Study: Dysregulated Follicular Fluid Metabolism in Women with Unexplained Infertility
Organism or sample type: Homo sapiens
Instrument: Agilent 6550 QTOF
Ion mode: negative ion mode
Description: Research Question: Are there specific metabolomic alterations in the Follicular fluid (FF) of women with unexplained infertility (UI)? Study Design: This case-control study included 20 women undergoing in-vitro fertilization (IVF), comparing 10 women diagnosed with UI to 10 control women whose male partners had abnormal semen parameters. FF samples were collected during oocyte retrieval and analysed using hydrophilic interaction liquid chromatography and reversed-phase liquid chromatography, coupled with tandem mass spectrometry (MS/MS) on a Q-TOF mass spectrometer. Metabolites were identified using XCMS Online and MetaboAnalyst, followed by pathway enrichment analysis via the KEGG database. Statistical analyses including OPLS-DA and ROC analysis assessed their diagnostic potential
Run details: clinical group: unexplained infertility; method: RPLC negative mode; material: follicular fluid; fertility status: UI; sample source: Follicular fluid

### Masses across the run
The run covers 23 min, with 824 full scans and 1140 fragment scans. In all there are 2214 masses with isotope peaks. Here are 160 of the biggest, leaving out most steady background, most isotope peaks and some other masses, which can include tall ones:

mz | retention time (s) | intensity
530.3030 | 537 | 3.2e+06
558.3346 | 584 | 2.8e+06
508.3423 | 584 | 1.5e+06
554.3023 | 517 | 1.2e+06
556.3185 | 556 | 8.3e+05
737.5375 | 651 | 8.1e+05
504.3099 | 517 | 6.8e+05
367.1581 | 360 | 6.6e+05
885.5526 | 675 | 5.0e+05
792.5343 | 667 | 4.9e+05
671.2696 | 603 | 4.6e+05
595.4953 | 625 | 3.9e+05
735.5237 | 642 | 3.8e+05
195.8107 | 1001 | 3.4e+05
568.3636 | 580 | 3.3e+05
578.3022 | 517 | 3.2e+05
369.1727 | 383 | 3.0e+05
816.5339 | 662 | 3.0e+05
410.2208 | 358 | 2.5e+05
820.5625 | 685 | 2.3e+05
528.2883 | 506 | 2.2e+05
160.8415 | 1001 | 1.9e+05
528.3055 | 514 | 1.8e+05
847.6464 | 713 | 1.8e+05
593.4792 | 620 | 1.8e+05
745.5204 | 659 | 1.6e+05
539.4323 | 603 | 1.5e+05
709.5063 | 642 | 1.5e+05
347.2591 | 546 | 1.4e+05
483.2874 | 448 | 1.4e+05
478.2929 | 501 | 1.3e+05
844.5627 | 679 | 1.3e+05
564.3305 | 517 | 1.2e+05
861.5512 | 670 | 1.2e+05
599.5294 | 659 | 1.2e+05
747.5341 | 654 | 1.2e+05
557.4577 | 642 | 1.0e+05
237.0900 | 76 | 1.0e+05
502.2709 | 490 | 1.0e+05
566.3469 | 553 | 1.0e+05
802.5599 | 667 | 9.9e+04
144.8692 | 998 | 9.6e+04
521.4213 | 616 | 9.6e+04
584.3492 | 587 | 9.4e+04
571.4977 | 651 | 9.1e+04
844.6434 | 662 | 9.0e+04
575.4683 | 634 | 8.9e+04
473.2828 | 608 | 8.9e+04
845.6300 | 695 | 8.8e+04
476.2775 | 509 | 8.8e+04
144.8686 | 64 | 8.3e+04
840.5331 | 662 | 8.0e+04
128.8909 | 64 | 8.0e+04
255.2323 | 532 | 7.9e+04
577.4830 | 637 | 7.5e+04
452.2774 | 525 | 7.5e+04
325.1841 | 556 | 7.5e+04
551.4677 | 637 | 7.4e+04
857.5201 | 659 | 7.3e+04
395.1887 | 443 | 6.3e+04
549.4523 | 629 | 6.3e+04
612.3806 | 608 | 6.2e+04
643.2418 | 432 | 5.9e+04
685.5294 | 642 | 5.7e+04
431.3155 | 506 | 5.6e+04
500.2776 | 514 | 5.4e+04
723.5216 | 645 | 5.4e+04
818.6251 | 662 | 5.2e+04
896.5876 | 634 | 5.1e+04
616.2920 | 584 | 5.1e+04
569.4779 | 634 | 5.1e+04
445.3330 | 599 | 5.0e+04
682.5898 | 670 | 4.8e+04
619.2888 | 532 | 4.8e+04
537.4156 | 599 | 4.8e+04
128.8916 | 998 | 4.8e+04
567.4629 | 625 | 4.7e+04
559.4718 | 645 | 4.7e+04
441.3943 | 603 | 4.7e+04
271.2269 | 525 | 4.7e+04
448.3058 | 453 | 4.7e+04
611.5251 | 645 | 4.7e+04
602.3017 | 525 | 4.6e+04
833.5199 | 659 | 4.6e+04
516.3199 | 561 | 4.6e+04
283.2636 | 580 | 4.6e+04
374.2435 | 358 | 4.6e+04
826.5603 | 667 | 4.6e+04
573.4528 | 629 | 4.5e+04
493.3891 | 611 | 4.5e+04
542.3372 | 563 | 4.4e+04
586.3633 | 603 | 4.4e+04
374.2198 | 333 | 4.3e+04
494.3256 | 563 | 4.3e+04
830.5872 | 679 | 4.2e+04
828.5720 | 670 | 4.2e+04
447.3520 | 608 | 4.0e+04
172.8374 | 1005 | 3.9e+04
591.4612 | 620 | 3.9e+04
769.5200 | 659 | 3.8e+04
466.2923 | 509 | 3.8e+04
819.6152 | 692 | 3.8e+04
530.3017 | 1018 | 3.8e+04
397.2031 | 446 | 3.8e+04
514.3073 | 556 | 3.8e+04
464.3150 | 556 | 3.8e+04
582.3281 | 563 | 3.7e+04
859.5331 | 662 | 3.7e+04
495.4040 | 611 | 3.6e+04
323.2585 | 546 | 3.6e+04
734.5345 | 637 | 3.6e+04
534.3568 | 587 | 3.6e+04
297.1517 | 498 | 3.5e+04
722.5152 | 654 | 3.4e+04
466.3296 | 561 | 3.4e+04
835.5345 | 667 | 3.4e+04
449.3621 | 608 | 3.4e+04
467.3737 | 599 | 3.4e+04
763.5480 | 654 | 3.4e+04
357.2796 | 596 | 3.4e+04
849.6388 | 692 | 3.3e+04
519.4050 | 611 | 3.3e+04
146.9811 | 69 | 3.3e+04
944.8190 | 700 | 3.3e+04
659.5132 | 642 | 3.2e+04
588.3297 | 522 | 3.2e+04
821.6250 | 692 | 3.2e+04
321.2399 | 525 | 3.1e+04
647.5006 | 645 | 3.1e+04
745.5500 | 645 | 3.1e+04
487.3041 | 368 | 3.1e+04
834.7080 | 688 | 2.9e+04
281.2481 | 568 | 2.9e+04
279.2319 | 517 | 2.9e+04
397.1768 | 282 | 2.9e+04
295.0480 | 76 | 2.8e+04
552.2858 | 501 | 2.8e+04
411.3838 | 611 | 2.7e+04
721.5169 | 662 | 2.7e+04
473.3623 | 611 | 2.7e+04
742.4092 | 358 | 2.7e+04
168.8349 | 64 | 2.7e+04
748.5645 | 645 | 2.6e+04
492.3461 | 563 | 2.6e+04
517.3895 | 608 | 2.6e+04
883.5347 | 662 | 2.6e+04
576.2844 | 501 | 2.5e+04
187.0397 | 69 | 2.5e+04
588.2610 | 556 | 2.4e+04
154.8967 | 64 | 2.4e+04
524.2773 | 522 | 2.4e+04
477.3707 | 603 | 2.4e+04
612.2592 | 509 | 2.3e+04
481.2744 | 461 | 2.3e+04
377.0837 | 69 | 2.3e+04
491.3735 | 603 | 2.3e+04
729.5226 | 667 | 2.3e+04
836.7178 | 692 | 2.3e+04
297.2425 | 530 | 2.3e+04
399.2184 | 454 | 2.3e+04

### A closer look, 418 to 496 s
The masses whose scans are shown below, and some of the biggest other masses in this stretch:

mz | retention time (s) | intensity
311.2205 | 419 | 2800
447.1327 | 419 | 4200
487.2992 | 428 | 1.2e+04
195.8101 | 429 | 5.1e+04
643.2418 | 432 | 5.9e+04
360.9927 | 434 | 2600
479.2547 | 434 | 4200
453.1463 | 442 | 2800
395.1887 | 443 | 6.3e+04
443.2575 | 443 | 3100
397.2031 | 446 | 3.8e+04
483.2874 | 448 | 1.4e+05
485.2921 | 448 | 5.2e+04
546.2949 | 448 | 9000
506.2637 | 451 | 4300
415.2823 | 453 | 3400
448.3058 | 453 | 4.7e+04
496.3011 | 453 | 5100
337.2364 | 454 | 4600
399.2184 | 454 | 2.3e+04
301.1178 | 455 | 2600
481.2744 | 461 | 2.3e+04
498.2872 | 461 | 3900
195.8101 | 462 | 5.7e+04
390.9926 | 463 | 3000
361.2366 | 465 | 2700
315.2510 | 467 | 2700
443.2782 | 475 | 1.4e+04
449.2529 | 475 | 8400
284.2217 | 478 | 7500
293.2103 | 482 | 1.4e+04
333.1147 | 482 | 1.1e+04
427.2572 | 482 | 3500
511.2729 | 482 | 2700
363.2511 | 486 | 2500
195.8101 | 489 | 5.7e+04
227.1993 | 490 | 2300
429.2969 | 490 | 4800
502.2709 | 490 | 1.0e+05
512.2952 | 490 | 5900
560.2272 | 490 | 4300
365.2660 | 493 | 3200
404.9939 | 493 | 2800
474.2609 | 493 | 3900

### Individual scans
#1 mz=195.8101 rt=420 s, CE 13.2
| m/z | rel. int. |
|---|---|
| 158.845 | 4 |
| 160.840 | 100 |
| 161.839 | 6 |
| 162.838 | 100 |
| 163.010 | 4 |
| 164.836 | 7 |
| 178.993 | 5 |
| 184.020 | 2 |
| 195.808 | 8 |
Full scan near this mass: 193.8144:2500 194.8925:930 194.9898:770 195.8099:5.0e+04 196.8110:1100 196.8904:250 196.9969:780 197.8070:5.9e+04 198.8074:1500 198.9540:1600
Reads as inorganic or metal-containing ion.

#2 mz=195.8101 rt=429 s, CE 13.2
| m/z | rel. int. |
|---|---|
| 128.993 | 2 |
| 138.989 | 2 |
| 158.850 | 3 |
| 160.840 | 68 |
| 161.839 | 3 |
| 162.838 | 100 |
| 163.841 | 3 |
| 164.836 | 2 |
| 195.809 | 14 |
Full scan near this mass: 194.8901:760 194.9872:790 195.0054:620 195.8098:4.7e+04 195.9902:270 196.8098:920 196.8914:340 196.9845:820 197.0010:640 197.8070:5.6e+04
Reads as inorganic or metal-containing ion.

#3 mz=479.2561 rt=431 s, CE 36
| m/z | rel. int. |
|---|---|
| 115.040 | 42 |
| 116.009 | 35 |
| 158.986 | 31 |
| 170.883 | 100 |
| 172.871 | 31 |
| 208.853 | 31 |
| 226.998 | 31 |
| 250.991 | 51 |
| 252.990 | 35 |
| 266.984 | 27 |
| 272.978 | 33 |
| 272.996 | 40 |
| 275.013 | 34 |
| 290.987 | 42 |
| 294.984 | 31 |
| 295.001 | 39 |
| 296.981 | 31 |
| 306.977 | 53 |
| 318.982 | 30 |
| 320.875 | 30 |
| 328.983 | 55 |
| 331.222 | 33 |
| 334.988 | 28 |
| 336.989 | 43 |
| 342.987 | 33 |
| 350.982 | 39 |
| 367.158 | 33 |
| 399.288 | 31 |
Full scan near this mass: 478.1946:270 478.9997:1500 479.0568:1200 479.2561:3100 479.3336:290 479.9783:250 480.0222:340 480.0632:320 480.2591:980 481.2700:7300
Neutral losses: HPO3 to 399.288.

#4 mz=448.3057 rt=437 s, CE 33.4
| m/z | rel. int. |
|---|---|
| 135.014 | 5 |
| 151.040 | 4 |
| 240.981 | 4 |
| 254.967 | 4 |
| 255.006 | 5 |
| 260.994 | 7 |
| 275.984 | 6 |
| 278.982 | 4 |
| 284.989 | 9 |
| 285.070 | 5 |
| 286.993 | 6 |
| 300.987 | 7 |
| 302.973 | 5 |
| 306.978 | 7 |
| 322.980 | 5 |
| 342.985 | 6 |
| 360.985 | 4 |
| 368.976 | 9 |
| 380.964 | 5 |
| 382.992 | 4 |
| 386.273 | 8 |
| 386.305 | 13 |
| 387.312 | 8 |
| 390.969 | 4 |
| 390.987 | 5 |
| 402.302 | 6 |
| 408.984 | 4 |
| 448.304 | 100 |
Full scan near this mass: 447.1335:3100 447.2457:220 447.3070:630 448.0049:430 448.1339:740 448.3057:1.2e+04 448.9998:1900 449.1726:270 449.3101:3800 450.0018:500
Best ion formula, uncertain: C26H42NO5-. This scan alone may not settle the call.

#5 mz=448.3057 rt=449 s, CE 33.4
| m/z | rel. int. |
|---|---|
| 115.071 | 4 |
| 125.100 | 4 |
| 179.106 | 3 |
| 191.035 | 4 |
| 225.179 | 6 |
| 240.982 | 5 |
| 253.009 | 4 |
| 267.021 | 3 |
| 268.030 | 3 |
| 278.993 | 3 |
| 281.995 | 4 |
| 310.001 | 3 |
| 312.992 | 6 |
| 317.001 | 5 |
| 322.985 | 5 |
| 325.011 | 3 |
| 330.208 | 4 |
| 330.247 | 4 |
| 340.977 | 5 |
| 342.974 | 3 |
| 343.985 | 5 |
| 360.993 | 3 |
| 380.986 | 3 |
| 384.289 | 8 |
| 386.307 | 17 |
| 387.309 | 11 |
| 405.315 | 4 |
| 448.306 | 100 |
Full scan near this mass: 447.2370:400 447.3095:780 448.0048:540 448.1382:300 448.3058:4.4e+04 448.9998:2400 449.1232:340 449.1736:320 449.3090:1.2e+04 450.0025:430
Neutral losses: CH2O2 + H2O to 384.289. Best ion formula, uncertain: C26H42NO5-. This scan alone may not settle the call.

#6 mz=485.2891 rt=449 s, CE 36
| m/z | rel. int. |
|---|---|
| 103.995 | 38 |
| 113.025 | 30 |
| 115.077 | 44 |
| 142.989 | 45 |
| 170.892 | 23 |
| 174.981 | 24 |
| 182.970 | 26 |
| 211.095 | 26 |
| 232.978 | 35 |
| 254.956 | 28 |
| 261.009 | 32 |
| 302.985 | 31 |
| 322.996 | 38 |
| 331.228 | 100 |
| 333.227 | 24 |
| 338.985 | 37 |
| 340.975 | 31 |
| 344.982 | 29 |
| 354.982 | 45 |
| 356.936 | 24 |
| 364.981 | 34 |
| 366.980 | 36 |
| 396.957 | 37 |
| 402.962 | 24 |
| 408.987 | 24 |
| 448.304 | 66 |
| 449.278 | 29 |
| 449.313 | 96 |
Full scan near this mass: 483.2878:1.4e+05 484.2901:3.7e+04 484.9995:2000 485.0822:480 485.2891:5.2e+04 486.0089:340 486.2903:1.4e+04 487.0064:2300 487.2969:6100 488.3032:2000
Best ion formula, uncertain: C29H41O6-. This ion alone may not settle the call. Much of the strong signal is not assigned to this ion.

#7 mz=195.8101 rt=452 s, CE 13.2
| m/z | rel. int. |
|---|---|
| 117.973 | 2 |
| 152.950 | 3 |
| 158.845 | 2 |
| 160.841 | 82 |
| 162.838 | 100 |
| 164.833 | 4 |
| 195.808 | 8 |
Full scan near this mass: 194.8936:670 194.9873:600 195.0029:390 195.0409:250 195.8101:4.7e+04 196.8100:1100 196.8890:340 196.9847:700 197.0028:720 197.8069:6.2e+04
Reads as inorganic or metal-containing ion.

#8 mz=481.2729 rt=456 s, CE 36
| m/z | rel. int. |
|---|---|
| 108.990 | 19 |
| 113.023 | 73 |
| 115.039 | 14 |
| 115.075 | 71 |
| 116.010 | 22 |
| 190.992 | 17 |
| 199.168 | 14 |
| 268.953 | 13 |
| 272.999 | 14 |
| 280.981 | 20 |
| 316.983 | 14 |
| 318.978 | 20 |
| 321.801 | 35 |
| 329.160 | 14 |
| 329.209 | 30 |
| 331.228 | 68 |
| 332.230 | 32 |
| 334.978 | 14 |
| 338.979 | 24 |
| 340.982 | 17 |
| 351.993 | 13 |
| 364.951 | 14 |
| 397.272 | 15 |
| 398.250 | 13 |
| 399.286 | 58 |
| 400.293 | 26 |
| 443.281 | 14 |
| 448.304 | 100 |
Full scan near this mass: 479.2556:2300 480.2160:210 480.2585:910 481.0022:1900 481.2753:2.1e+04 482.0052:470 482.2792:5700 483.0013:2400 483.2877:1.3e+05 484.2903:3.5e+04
No annotation.

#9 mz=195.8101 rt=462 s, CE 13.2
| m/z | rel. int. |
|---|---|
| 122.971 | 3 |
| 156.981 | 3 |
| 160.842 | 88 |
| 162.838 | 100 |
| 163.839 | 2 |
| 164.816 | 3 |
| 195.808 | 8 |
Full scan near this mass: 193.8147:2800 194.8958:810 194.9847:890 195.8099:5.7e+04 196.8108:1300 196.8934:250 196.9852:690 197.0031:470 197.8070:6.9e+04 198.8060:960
Reads as inorganic or metal-containing ion.

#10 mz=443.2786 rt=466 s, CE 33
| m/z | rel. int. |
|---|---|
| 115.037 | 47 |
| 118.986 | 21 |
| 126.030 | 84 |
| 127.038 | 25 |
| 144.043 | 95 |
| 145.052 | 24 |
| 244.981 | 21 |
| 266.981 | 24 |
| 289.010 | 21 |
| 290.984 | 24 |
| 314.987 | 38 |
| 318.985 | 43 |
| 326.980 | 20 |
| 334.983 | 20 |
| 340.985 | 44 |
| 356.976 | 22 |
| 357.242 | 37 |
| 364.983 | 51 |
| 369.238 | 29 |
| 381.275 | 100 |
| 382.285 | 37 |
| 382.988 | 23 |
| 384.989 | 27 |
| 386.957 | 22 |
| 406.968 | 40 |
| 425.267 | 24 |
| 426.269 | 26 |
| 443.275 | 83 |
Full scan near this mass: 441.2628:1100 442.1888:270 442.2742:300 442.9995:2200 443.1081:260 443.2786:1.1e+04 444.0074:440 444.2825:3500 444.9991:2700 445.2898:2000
Neutral losses: H2O to 425.267. Best ion formula, uncertain: C27H39O5-. This scan alone may not settle the call. Much of the strong signal is not assigned to this ion.

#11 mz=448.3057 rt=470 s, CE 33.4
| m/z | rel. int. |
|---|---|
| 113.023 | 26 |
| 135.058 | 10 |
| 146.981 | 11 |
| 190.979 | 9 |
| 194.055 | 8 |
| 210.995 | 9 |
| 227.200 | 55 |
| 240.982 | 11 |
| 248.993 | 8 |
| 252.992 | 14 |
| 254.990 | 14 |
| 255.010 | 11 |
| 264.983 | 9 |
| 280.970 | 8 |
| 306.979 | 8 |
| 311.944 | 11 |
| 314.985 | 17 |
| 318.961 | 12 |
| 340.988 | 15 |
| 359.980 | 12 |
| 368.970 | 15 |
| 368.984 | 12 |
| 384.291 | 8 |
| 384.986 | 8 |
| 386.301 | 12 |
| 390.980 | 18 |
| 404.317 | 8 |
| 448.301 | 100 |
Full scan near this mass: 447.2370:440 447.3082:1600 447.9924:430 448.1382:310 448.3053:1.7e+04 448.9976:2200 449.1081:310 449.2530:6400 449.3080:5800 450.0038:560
Neutral losses: CO2 to 404.317, CH2O2 + H2O to 384.291. Best ion formula, uncertain: C26H42NO5-. This scan alone may not settle the call.

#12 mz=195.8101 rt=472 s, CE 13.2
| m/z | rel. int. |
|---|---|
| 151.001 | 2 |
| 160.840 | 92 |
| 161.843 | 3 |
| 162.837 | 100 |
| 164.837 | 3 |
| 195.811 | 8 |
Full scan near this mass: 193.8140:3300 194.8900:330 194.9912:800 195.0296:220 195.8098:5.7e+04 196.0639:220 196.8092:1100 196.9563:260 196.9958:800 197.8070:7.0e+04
Reads as inorganic or metal-containing ion.

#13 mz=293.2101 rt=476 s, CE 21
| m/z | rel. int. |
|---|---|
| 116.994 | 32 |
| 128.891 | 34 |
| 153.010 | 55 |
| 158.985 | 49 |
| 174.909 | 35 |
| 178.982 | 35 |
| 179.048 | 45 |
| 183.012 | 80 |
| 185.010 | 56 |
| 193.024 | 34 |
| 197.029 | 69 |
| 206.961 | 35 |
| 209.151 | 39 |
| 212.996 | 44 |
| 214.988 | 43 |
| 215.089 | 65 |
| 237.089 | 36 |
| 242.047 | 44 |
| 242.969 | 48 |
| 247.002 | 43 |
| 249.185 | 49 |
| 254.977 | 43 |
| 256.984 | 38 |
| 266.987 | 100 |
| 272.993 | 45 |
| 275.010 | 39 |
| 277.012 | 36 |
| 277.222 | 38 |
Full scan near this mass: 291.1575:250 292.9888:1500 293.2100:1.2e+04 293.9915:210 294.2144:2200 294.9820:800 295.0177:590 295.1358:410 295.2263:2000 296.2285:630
Best ion formula, uncertain: C18H29O3-. Much of the strong signal is not assigned to this ion.

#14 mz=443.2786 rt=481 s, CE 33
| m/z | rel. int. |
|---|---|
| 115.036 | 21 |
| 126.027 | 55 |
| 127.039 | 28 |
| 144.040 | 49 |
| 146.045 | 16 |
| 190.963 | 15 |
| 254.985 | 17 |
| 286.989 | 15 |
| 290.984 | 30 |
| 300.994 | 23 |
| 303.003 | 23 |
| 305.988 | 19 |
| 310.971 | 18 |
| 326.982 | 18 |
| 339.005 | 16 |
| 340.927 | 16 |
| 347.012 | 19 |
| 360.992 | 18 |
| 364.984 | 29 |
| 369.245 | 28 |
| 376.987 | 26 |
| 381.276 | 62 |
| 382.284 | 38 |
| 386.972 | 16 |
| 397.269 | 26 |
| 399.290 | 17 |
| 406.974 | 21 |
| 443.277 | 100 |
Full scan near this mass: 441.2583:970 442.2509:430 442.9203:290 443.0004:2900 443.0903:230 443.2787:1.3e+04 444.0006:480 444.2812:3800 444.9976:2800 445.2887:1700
Neutral losses: CO2 to 399.290. Best ion formula, uncertain: C27H39O5-. This scan alone may not settle the call. Much of the strong signal is not assigned to this ion.

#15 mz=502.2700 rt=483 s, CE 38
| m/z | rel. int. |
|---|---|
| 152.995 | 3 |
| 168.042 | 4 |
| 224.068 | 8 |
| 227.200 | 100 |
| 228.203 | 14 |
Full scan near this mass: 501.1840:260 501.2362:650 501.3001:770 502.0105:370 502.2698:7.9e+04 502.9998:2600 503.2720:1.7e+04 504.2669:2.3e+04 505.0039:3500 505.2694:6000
Likely the lipid LPC 14:0 (C22H46NO7P, [M+Cl]-).

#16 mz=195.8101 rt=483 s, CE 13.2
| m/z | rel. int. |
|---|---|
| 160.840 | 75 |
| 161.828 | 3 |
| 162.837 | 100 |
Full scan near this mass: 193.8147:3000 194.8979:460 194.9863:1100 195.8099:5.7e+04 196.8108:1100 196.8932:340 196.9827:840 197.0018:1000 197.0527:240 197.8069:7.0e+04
Reads as inorganic or metal-containing ion.

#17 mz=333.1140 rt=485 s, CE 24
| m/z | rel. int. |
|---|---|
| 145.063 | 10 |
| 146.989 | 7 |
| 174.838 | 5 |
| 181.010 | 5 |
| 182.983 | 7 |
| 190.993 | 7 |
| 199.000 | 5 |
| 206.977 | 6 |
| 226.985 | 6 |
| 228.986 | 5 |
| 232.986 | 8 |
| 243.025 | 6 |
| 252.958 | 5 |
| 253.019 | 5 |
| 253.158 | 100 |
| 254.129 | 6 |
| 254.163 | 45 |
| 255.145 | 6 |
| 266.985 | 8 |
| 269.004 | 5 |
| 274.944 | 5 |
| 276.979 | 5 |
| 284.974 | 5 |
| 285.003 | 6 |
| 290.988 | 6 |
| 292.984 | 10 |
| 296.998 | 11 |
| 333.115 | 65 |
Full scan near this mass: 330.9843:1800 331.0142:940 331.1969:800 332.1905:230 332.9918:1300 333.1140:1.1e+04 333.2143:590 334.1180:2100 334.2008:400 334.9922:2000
Neutral losses: SO3 to 253.158. Best ion formula, uncertain: C18H21O4S-.
Chance of each structure for C18H24O5S [M-H-H2O]-: 0.25 estradiol 3-sulfate, CC12CCC3c4ccc(OS(=O)(=O)O)cc4CCC3C1CCC2O | 0.75 something else

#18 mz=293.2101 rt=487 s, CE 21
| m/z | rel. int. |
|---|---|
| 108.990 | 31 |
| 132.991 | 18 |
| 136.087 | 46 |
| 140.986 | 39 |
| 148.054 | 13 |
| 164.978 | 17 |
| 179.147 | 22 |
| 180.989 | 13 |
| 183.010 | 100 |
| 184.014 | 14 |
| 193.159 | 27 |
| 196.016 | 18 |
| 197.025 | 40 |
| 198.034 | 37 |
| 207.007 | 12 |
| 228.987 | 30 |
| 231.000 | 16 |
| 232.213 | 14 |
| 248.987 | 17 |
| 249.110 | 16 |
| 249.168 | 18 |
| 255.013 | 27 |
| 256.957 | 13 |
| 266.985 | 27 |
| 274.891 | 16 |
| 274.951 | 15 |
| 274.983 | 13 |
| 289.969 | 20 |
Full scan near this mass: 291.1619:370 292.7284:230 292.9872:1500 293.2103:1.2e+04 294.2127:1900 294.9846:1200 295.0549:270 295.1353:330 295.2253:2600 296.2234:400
Best ion formula, uncertain: C18H29O3-. Much of the strong signal is not assigned to this ion.

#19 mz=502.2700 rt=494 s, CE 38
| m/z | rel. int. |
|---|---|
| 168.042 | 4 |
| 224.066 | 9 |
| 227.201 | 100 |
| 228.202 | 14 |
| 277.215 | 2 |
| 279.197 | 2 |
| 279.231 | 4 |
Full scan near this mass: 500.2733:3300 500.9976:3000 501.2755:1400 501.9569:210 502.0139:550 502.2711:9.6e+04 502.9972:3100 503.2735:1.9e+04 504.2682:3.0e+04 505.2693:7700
Likely the lipid LPC 14:0 (C22H46NO7P, [M+Cl]-).

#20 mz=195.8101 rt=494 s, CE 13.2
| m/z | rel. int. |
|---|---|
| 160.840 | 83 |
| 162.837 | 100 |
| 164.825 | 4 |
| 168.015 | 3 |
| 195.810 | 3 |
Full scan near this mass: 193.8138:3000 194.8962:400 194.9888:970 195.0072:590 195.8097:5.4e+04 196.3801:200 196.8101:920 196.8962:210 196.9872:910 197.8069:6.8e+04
Reads as inorganic or metal-containing ion.

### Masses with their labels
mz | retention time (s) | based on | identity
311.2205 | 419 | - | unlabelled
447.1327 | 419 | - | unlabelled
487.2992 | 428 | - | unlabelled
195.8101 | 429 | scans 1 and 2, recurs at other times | probably an inorganic or metal-containing ion (perhaps background, or a peak's tail)
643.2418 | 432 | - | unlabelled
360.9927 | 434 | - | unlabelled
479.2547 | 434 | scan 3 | unlabelled
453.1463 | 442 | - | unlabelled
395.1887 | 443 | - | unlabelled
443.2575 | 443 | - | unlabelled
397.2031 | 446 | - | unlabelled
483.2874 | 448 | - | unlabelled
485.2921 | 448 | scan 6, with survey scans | probably an isotope peak of 483.2874, and not the ion that its scan alone suggests
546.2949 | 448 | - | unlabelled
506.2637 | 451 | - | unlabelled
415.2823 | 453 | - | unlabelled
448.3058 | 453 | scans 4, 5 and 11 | tentatively C26H42NO5-
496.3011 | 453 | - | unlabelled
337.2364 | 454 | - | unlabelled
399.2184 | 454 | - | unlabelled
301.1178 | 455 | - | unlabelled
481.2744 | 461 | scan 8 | unlabelled
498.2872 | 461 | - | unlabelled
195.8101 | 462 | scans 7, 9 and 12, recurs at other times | probably an inorganic or metal-containing ion (perhaps background, or a peak's tail)
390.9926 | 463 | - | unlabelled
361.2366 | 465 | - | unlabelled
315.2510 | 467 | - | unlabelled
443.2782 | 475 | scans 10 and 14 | tentatively C27H39O5- (the spectrum may be mixed)
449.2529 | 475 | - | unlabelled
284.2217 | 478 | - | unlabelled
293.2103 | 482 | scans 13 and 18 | tentatively C18H29O3- (the spectrum may be mixed)
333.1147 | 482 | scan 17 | tentatively C18H21O4S-
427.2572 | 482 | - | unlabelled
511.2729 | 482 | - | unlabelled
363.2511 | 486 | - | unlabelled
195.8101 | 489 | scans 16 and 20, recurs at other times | probably an inorganic or metal-containing ion (perhaps background, or a peak's tail)
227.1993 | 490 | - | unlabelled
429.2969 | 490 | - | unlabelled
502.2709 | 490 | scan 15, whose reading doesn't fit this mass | unlabelled
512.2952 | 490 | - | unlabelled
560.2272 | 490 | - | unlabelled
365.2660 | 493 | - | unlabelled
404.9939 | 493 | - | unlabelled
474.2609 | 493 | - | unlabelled